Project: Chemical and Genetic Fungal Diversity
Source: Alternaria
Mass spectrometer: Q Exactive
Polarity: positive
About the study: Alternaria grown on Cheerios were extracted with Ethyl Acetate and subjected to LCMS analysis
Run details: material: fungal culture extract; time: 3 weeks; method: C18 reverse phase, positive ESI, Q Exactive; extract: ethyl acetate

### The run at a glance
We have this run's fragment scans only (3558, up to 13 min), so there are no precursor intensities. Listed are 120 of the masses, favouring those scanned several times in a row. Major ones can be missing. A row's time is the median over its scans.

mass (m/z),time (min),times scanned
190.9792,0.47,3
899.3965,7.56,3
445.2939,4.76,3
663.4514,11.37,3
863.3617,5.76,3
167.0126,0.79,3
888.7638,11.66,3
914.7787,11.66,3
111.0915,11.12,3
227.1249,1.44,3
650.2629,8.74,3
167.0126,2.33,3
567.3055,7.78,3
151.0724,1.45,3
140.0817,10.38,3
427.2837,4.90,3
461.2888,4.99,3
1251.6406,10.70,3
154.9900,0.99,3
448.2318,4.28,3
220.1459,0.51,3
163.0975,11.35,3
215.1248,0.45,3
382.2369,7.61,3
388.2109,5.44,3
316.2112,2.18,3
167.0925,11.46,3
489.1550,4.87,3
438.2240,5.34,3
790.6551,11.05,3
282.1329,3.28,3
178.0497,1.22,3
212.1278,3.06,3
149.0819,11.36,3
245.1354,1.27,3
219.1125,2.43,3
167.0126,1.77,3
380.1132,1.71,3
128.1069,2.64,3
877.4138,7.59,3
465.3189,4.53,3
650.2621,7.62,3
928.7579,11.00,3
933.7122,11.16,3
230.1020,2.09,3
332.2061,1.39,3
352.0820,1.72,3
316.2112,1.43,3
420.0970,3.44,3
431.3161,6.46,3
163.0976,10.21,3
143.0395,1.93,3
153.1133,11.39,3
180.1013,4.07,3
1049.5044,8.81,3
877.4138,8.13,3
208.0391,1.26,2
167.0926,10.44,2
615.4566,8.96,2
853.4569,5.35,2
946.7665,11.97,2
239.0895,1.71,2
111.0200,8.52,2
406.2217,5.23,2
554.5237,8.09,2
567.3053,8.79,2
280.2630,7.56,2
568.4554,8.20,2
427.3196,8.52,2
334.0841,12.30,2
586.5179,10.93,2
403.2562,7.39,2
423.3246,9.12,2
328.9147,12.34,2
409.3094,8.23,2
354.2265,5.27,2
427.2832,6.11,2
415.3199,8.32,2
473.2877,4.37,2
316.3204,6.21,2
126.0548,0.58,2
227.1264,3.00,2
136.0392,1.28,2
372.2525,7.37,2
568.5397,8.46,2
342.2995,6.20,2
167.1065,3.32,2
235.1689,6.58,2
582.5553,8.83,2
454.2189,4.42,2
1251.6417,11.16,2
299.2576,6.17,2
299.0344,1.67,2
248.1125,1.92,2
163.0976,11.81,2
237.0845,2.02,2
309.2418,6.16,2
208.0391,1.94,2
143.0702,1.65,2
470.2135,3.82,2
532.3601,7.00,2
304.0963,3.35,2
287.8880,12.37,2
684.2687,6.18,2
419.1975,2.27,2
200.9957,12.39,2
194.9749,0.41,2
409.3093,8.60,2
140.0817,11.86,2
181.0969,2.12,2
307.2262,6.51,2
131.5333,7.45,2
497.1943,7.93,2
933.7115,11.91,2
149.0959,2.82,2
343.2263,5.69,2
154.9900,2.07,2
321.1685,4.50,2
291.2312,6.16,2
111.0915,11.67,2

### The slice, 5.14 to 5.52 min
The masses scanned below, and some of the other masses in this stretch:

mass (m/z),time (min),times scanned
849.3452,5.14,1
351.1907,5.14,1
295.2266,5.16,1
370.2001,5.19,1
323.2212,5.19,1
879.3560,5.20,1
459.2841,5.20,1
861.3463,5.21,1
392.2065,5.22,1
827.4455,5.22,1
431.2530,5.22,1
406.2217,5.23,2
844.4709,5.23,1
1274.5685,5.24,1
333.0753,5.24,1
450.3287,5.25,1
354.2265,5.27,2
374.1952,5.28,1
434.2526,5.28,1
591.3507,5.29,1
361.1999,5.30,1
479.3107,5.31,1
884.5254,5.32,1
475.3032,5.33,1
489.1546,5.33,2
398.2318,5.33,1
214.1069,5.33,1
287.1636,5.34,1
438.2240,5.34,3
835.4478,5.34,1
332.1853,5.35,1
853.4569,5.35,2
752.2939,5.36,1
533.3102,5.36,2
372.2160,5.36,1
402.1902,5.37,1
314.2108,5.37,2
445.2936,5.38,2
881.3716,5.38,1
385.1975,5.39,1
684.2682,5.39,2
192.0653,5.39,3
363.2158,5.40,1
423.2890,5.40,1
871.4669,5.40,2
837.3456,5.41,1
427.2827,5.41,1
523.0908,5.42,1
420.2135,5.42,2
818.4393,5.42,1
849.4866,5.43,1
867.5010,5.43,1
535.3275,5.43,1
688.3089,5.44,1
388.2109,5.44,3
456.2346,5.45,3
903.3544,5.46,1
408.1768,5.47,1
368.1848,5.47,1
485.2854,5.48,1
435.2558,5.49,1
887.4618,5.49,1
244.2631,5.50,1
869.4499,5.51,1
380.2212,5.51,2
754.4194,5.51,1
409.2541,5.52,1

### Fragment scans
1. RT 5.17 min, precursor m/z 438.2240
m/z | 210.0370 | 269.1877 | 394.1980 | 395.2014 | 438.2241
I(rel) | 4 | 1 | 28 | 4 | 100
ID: Likely formula C24H33NO5 ([M+Na]+, ion C24H33NNaO5+). Confidence 0.96.
Peak assignments: 438.2241 C24H33NNaO5+ (precursor); 394.1980 C22H29NNaO4+ loss of C2H4O; 210.0370 C7H9NNaO5+

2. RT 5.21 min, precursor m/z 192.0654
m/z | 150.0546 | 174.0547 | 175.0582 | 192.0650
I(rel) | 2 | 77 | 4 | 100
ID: The ion is C10H10NO3+. Confidence 1.00.
Peak assignments: 192.0650 C10H10NO3+ (precursor); 174.0547 C10H8NO2+ loss of H2O

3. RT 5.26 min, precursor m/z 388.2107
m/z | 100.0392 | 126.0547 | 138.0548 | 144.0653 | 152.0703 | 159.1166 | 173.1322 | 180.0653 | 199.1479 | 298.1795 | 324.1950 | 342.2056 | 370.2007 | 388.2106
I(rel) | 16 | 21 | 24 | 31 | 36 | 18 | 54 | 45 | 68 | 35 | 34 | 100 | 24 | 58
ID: The ion is C22H30NO5+. Confidence 1.00.
Peak assignments: 388.2106 C22H30NO5+ (precursor); 370.2007 C22H28NO4+ loss of H2O; 342.2056 C21H28NO3+ loss of CH2O2; 324.1950 C21H26NO2+ loss of CH2O2 + H2O; 298.1795 C19H24NO2+ loss of C3H6O3; 199.1479 C15H19+; 180.0653 C9H10NO3+; 173.1322 C13H17+; 159.1166 C12H15+; 152.0703 C8H10NO2+; 144.0653 C6H10NO3+; 138.0548 C7H8NO2+; 126.0547 C6H8NO2+; 100.0392 C4H6NO2+

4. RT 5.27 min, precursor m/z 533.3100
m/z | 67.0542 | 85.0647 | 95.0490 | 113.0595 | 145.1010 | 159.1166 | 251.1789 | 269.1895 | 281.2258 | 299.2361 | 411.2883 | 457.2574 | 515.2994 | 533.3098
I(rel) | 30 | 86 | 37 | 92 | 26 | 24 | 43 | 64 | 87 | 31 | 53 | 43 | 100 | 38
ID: The ion is C30H45O8+. Confidence 0.99.
Peak assignments: 533.3098 C30H45O8+ (precursor); 515.2994 C30H43O7+ loss of H2O; 457.2574 C27H37O6+ loss of C3H8O2; 411.2883 C27H39O3+; 299.2361 C21H31O+; 281.2258 C21H29+; 269.1895 C19H25O+; 251.1789 C19H23+; 159.1166 C12H15+; 145.1010 C11H13+; 113.0595 C6H9O2+; 95.0490 C6H7O+; 85.0647 C5H9O+; 67.0542 C5H7+

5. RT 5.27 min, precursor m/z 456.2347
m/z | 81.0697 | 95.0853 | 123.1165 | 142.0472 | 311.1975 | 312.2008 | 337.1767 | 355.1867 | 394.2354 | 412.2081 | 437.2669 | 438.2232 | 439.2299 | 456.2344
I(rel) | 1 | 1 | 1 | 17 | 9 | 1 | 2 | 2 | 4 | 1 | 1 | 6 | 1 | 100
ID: Likely formula C24H35NO6 ([M+Na]+, ion C24H35NNaO6+). Confidence 0.97.
Peak assignments: 456.2344 C24H35NNaO6+ (precursor); 438.2232 C24H33NNaO5+ loss of H2O; 412.2081 C22H31NNaO5+ loss of C2H4O; 394.2354 C23H33NNaO3+ loss of CH2O3; 355.1867 C20H28NaO4+; 337.1767 C20H26NaO3+; 311.1975 C19H28NaO2+; 142.0472 C4H9NNaO3+; 123.1165 C9H15+; 95.0853 C7H11+; 81.0697 C6H9+

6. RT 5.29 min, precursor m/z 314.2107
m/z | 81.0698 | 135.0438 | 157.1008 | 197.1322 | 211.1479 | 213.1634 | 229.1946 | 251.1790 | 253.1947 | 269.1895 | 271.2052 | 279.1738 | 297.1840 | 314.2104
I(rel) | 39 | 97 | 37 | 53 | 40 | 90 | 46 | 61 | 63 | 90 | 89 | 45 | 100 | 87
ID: The ion is C20H28NO2+. Confidence 0.97.
Peak assignments: 314.2104 C20H28NO2+ (precursor); 297.1840 C20H25O2+ loss of NH3; 279.1738 C20H23O+ loss of H2O + NH3; 271.2052 C19H27O+ loss of HNCO; 269.1895 C19H25O+ loss of CH3NO; 253.1947 C19H25+ loss of CH3NO2; 251.1790 C19H23+ loss of CH5NO2; 229.1946 C17H25+ loss of C3H3NO2; 213.1634 C16H21+; 211.1479 C16H19+; 197.1322 C15H17+; 157.1008 C12H13+; 135.0438 C8H7O2+; 81.0698 C6H9+

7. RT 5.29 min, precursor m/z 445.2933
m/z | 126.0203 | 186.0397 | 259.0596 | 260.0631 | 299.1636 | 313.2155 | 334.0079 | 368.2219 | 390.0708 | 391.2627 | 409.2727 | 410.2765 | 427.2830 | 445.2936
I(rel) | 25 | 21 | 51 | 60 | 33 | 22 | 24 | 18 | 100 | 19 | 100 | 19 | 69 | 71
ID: Ion formula probably C27H41O5+. Much of the strong signal is not assigned to this ion.

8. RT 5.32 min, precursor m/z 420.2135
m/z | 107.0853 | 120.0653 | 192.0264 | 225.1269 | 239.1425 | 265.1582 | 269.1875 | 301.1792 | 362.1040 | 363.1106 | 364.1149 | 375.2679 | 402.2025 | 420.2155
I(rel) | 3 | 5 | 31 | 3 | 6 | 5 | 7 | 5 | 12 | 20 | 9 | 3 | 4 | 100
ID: Likely formula C24H31NO4 ([M+Na]+, ion C24H31NNaO4+). Confidence 0.79.
Peak assignments: 420.2155 C24H31NNaO4+ (precursor); 402.2025 C24H29NNaO3+ loss of H2O; 301.1792 C19H25O3+; 269.1875 C17H26NaO+; 265.1582 C19H21O+; 239.1425 C17H19O+; 225.1269 C16H17O+; 192.0264 C7H7NNaO4+; 120.0653 C4H10NO3+; 107.0853 C8H11+

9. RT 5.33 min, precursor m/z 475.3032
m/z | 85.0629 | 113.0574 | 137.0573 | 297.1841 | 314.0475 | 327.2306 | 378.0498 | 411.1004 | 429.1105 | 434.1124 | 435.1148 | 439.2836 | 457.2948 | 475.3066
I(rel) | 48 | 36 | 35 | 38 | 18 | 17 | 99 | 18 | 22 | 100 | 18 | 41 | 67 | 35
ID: Ion formula probably C28H43O6+. This scan alone may not settle the call. Much of the strong signal is not assigned to this ion.

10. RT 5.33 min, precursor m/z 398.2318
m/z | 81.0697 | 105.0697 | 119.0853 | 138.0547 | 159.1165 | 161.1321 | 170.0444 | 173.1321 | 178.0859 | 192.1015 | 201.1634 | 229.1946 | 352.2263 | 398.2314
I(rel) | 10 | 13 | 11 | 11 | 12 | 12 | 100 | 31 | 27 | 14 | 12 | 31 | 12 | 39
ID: The ion is C24H32NO4+. Confidence 1.00.
Peak assignments: 398.2314 C24H32NO4+ (precursor); 352.2263 C23H30NO2+ loss of CH2O2; 229.1946 C17H25+; 201.1634 C15H21+; 192.1015 C11H14NO2+; 178.0859 C10H12NO2+; 173.1321 C13H17+; 170.0444 C7H8NO4+; 161.1321 C12H17+; 159.1165 C12H15+; 138.0547 C7H8NO2+; 119.0853 C9H11+; 105.0697 C8H9+; 81.0697 C6H9+

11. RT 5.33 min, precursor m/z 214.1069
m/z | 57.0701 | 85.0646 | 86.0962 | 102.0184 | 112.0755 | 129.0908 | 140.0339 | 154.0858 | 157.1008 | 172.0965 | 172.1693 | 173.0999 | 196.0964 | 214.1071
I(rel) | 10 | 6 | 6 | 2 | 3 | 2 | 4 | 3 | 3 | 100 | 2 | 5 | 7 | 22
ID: The ion is C10H16NO4+. Confidence 1.00.
Peak assignments: 214.1071 C10H16NO4+ (precursor); 196.0964 C10H14NO3+ loss of H2O; 172.0965 C8H14NO3+ loss of C2H2O; 86.0962 C5H12N+; 85.0646 C5H9O+; 57.0701 C4H9+

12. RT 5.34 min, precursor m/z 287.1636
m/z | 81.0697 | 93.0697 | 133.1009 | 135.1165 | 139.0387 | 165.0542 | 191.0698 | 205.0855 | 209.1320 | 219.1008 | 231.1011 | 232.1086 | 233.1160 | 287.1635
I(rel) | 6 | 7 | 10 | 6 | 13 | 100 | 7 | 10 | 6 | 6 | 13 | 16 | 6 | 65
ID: The ion is C18H23O3+. Confidence 0.99.
Peak assignments: 287.1635 C18H23O3+ (precursor); 233.1160 C14H17O3+ loss of C4H6; 232.1086 C14H16O3+•; 231.1011 C14H15O3+ loss of C4H8; 219.1008 C13H15O3+ loss of C5H8; 209.1320 C16H17+ loss of C2H6O3; 205.0855 C12H13O3+ loss of C6H10; 191.0698 C11H11O3+ loss of C7H12; 165.0542 C9H9O3+; 139.0387 C7H7O3+; 135.1165 C10H15+; 133.1009 C10H13+; 93.0697 C7H9+; 81.0697 C6H9+

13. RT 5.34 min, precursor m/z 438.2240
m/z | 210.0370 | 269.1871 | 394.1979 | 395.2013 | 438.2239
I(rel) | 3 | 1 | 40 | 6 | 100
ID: Likely formula C24H33NO5 ([M+Na]+, ion C24H33NNaO5+). Confidence 0.96.
Peak assignments: 438.2239 C24H33NNaO5+ (precursor); 394.1979 C22H29NNaO4+ loss of C2H4O; 210.0370 C7H9NNaO5+

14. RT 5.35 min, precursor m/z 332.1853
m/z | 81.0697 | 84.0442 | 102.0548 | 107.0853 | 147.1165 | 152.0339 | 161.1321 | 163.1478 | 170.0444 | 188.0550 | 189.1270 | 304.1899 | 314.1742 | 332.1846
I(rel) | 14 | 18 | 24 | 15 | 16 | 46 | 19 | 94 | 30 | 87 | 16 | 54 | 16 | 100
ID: The ion is C19H26NO4+. Confidence 1.00.
Peak assignments: 332.1846 C19H26NO4+ (precursor); 314.1742 C19H24NO3+ loss of H2O; 304.1899 C18H26NO3+ loss of CO; 189.1270 C13H17O+; 170.0444 C7H8NO4+; 163.1478 C12H19+; 161.1321 C12H17+; 152.0339 C7H6NO3+; 147.1165 C11H15+; 107.0853 C8H11+; 102.0548 C4H8NO2+; 84.0442 C4H6NO+; 81.0697 C6H9+

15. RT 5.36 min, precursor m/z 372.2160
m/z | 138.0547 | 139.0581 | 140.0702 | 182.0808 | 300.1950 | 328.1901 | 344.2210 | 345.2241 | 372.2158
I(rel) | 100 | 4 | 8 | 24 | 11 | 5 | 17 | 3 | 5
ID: The ion is C22H30NO4+. Confidence 0.95.
Peak assignments: 372.2158 C22H30NO4+ (precursor); 344.2210 C21H30NO3+ loss of CO; 328.1901 C20H26NO3+ loss of C2H4O; 300.1950 C19H26NO2+ loss of C3H4O2; 182.0808 C9H12NO3+; 140.0702 C7H10NO2+; 138.0547 C7H8NO2+

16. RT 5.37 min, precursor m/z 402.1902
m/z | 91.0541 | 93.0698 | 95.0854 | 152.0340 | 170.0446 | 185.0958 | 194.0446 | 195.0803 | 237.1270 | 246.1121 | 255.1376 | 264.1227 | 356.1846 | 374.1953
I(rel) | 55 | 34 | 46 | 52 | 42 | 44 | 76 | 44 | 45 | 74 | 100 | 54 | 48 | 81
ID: Likely formula C22H27NO6 ([M+H]+, ion C22H28NO6+). This scan alone may not settle the call. Confidence 0.78.
Peak assignments: 374.1953 C21H28NO5+ loss of CO; 356.1846 C21H26NO4+ loss of CH2O2; 264.1227 C14H18NO4+; 255.1376 C17H19O2+; 246.1121 C14H16NO3+; 237.1270 C17H17O+; 195.0803 C14H11O+; 194.0446 C9H8NO4+; 185.0958 C13H13O+; 170.0446 C7H8NO4+; 152.0340 C7H6NO3+; 95.0854 C7H11+; 93.0698 C7H9+; 91.0541 C7H7+
Chance of each structure for C22H27NO6 [M+H]+: Lucilactaene, CC=C(C=C(C)C=CC=CC=C(C)C(=O)C1C(O)=NC2(O)CCOC12)C(=O)OC, p=23%; CC=C(C=C(C)C=CC=CC=C(C)C(=O)C12OC1C(CCO)NC2=O)C(=O)OC, p=11%; other, p=66%

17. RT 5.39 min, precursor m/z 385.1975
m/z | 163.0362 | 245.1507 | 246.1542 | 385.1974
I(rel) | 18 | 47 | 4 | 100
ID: Likely formula C21H30O5 ([M+Na]+, ion C21H30NaO5+). Confidence 0.72.
Peak assignments: 385.1974 C21H30NaO5+ (precursor); 245.1507 C14H22NaO2+; 163.0362 C7H8NaO3+
Chance of each structure for C21H30O5 [M+Na]+: Talarolutin A, CC1CC(=O)C2=C(O1)OC1(C)CCC3C(C)(C)C(O)CC(=O)C3(C)C1C2, p=6%; CC1CC(=O)C2=C(O1)OC1(C)CCC3(O)C(C)(C)CCC(=O)C3(C)C1C2, p=4%; other, p=90%

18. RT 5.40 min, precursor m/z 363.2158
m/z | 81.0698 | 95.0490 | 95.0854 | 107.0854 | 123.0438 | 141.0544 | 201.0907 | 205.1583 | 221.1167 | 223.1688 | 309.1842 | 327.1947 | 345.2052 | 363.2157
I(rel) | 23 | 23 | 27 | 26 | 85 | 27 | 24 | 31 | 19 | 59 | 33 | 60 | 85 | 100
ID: Comes out with scan 17, and the two masses fit one molecule, C21H30O5, as [M+Na]+ there and [M+H]+ here. So this ion is probably C21H31O5+.
Peak assignments: 363.2157 C21H31O5+ (precursor); 345.2052 C21H29O4+ loss of H2O; 327.1947 C21H27O3+ loss of 2 H2O; 309.1842 C21H25O2+ loss of 3 H2O; 223.1688 C14H23O2+; 221.1167 C13H17O3+; 205.1583 C14H21O+; 201.0907 C13H13O2+; 141.0544 C7H9O3+; 123.0438 C7H7O2+; 107.0854 C8H11+; 95.0854 C7H11+; 95.0490 C6H7O+; 81.0698 C6H9+
Chance of each structure for C21H30O5 [M+H]+: Tricycloalternarene K, CC(CCCC(C)C1=CCC2(C)OC3=C(CC12)C(=O)CCC3O)C(=O)O, p=8%; CC(CCCC(C)C1=CCC2(C)OC3=C(CC12)C(=O)C(O)CC3)C(=O)O, p=4%; CC(C=O)=CCCC(C)C1=CCC(C)(O)C1CC1=C(O)CCC(O)C1=O, p=3%; other, p=85%

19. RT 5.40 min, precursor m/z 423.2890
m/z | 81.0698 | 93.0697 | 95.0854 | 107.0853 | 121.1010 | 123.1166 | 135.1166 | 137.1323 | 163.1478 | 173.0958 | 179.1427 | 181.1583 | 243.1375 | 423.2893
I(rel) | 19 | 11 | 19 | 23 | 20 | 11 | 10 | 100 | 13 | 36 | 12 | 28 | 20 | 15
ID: Ion formula probably C28H39O3+. Confidence 0.81.
Peak assignments: 423.2893 C28H39O3+ (precursor); 243.1375 C16H19O2+; 181.1583 C12H21O+; 179.1427 C12H19O+; 173.0958 C12H13O+; 163.1478 C12H19+; 137.1323 C10H17+; 135.1166 C10H15+; 123.1166 C9H15+; 121.1010 C9H13+; 107.0853 C8H11+; 95.0854 C7H11+; 93.0697 C7H9+; 81.0698 C6H9+

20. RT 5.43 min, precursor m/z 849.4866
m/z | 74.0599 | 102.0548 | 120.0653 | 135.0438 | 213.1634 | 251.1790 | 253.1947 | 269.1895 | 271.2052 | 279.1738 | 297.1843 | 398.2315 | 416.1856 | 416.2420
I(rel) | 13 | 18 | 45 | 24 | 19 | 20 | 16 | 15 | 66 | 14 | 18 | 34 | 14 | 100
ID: Ion formula probably C48H69N2O11+. This ion alone may not settle the call. Confidence 0.54.
Peak assignments: 416.2420 C24H34NO5+; 416.1856 C26H26NO4+; 398.2315 C24H32NO4+; 297.1843 C20H25O2+; 279.1738 C20H23O+; 271.2052 C19H27O+; 269.1895 C19H25O+; 253.1947 C19H25+; 251.1790 C19H23+; 213.1634 C16H21+; 135.0438 C8H7O2+; 120.0653 C4H10NO3+; 102.0548 C4H8NO2+; 74.0599 C3H8NO+

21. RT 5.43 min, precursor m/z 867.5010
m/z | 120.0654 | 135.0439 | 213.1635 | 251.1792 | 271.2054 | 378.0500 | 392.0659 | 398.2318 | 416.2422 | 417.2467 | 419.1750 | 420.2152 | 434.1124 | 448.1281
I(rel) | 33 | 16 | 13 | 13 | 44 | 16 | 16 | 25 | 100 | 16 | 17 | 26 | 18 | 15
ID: By mass alone: 120.0654 C4H10NO3+.

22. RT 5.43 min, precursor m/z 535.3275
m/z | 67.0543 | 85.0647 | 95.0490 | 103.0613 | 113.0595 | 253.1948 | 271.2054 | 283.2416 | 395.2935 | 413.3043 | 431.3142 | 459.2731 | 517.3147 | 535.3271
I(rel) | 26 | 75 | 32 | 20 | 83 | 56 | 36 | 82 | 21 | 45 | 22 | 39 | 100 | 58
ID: Likely formula C30H46O8 ([M+H]+, ion C30H47O8+). Confidence 0.94.
Peak assignments: 535.3271 C30H47O8+ (precursor); 517.3147 C30H45O7+ loss of H2O; 459.2731 C27H39O6+ loss of C3H8O2; 431.3142 C27H43O4+; 413.3043 C27H41O3+; 395.2935 C27H39O2+; 283.2416 C21H31+; 271.2054 C19H27O+; 253.1948 C19H25+; 113.0595 C6H9O2+; 95.0490 C6H7O+; 85.0647 C5H9O+; 67.0543 C5H7+

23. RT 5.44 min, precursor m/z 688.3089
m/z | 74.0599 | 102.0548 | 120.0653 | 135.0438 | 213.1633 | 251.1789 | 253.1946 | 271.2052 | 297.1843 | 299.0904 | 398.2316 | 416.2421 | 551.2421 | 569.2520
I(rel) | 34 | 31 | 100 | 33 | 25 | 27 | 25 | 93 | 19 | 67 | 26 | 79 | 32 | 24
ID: Formula candidates: C32H51NO13P+, score 0.71; C39H46NO10+, score 0.21. Under C32H51NO13P+: fragments: 569.2520 C28H42O10P+, 416.2421 C24H34NO5+, 398.2316 C24H32NO4+, 299.0904 C17H15O5+, 297.1843 C20H25O2+, 271.2052 C19H27O+, 253.1946 C19H25+, 251.1789 C19H23+, 213.1633 C16H21+, 135.0438 C8H7O2+, 120.0653 C4H10NO3+, 102.0548 C4H8NO2+, 74.0599 C3H8NO+.

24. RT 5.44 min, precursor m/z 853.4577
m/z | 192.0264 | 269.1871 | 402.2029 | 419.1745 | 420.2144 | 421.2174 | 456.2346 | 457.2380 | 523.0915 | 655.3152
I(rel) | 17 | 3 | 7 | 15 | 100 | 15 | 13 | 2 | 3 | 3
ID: Ion formula probably C48H66N2NaO10+. This ion alone may not settle the call. Confidence 0.70.
Peak assignments: 456.2346 C24H35NNaO6+; 420.2144 C24H31NNaO4+; 419.1745 C28H23N2O2+; 402.2029 C24H29NNaO3+; 192.0264 C7H7NNaO4+

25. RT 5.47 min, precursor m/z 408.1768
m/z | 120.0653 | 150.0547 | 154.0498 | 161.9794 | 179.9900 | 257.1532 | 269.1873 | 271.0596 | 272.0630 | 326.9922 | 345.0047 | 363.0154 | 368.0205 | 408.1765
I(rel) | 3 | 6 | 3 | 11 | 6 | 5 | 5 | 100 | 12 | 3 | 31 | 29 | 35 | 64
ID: Likely formula C22H27NO5 ([M+Na]+, ion C22H27NNaO5+). This ion alone may not settle the call. Confidence 0.77.
Peak assignments: 408.1765 C22H27NNaO5+ (precursor); 271.0596 C15H11O5+; 257.1532 C17H21O2+; 179.9900 C5H3NNaO5+; 150.0547 C8H8NO2+

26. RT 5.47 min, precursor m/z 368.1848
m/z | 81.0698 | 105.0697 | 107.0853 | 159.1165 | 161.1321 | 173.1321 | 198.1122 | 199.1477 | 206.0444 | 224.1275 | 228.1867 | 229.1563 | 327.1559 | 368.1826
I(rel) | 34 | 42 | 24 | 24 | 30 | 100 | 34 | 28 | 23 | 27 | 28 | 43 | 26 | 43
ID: The ion is C22H26NO4+. Confidence 0.98.
Peak assignments: 368.1826 C22H26NO4+ (precursor); 224.1275 C12H18NO3+; 206.0444 C10H8NO4+; 199.1477 C15H19+; 198.1122 C10H16NO3+; 173.1321 C13H17+; 161.1321 C12H17+; 159.1165 C12H15+; 107.0853 C8H11+; 105.0697 C8H9+; 81.0698 C6H9+

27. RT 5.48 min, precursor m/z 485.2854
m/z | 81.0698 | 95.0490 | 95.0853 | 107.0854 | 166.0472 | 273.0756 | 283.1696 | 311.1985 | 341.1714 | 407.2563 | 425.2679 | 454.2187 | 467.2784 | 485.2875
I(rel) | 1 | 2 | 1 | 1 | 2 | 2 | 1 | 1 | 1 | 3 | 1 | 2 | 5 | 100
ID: By mass alone: 107.0854 C8H11+, 95.0853 C7H11+, 95.0490 C6H7O+, 81.0698 C6H9+.

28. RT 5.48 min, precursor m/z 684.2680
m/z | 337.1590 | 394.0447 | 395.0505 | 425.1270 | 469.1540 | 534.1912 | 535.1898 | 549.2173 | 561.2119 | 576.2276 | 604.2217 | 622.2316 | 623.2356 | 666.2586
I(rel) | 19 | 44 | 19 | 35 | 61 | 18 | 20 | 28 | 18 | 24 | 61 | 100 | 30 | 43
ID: Mass differences fit H2O to 666.2586.

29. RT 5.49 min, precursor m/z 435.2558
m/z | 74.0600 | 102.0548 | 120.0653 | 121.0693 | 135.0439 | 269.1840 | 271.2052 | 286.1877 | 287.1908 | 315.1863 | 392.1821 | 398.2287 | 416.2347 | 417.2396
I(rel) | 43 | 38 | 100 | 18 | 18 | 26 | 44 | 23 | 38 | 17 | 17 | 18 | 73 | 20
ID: By mass alone: 120.0653 C4H10NO3+, 102.0548 C4H8NO2+, 74.0600 C3H8NO+.

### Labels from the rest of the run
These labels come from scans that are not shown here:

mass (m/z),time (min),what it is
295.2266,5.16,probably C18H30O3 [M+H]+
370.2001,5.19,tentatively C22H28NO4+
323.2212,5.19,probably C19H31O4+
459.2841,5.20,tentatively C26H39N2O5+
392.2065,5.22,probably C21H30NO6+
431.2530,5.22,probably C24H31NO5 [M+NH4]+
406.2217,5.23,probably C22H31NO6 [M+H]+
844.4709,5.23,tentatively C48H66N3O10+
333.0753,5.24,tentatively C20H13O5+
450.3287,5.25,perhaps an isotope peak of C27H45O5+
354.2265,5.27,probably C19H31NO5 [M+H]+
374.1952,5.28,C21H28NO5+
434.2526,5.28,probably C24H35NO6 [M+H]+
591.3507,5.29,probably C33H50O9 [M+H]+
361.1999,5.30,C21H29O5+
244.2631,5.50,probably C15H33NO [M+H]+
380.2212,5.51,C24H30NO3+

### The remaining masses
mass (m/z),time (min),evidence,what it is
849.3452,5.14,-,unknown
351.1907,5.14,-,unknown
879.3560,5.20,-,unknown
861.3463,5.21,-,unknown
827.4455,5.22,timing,probably [2M+H]+ of the molecule that gives 431.2530 (C24H31NO5)
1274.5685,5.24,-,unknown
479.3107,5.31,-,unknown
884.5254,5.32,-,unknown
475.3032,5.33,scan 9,tentatively C28H43O6+ (the spectrum may be mixed)
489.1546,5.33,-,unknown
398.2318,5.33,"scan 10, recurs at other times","C24H32NO4+ (perhaps background, or a peak's tail)"
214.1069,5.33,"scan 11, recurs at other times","C10H16NO4+ (perhaps background, or a peak's tail)"
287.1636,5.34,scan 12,C18H23O3+
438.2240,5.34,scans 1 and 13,probably C24H33NO5 [M+Na]+
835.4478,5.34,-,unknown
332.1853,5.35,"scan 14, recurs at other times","C19H26NO4+ (perhaps background, or a peak's tail)"
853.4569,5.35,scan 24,tentatively C48H66N2NaO10+
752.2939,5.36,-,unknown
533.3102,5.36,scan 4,C30H45O8+
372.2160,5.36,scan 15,C22H30NO4+
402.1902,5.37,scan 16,probably C22H27NO6 [M+H]+
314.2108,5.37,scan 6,C20H28NO2+
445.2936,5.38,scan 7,tentatively C27H41O5+ (the spectrum may be mixed)
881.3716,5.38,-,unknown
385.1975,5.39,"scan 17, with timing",probably [M+Na]+ of the molecule that gives 363.2158 (C21H30O5)
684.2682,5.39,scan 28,unknown
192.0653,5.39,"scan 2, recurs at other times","C10H10NO3+ (perhaps background, or a peak's tail)"
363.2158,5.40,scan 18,probably C21H30O5 [M+H]+
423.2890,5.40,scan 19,tentatively C28H39O3+
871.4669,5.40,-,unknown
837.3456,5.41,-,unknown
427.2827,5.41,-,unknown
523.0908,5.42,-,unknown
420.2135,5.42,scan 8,probably C24H31NO4 [M+Na]+
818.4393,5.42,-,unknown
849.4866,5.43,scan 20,tentatively C48H69N2O11+
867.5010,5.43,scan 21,unknown
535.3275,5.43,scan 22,probably C30H46O8 [M+H]+
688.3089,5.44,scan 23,unknown
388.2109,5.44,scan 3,C22H30NO5+
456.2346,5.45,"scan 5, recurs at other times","probably C24H35NO6 [M+Na]+ (perhaps background, or a peak's tail)"
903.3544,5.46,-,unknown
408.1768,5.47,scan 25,probably C22H27NO5 [M+Na]+
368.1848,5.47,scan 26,C22H26NO4+
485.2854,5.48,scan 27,unknown
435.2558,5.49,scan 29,unknown
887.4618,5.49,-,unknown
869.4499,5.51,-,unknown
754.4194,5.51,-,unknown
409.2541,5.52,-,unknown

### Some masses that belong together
- At 5.22 min, 2 masses probably come from one molecule, C24H31NO5: 431.2530 [M+NH4]+ and 827.4455 [2M+H]+.
- At 5.40 min, 2 masses probably come from one molecule, C21H30O5: 363.2158 [M+H]+ and 385.1975 [M+Na]+.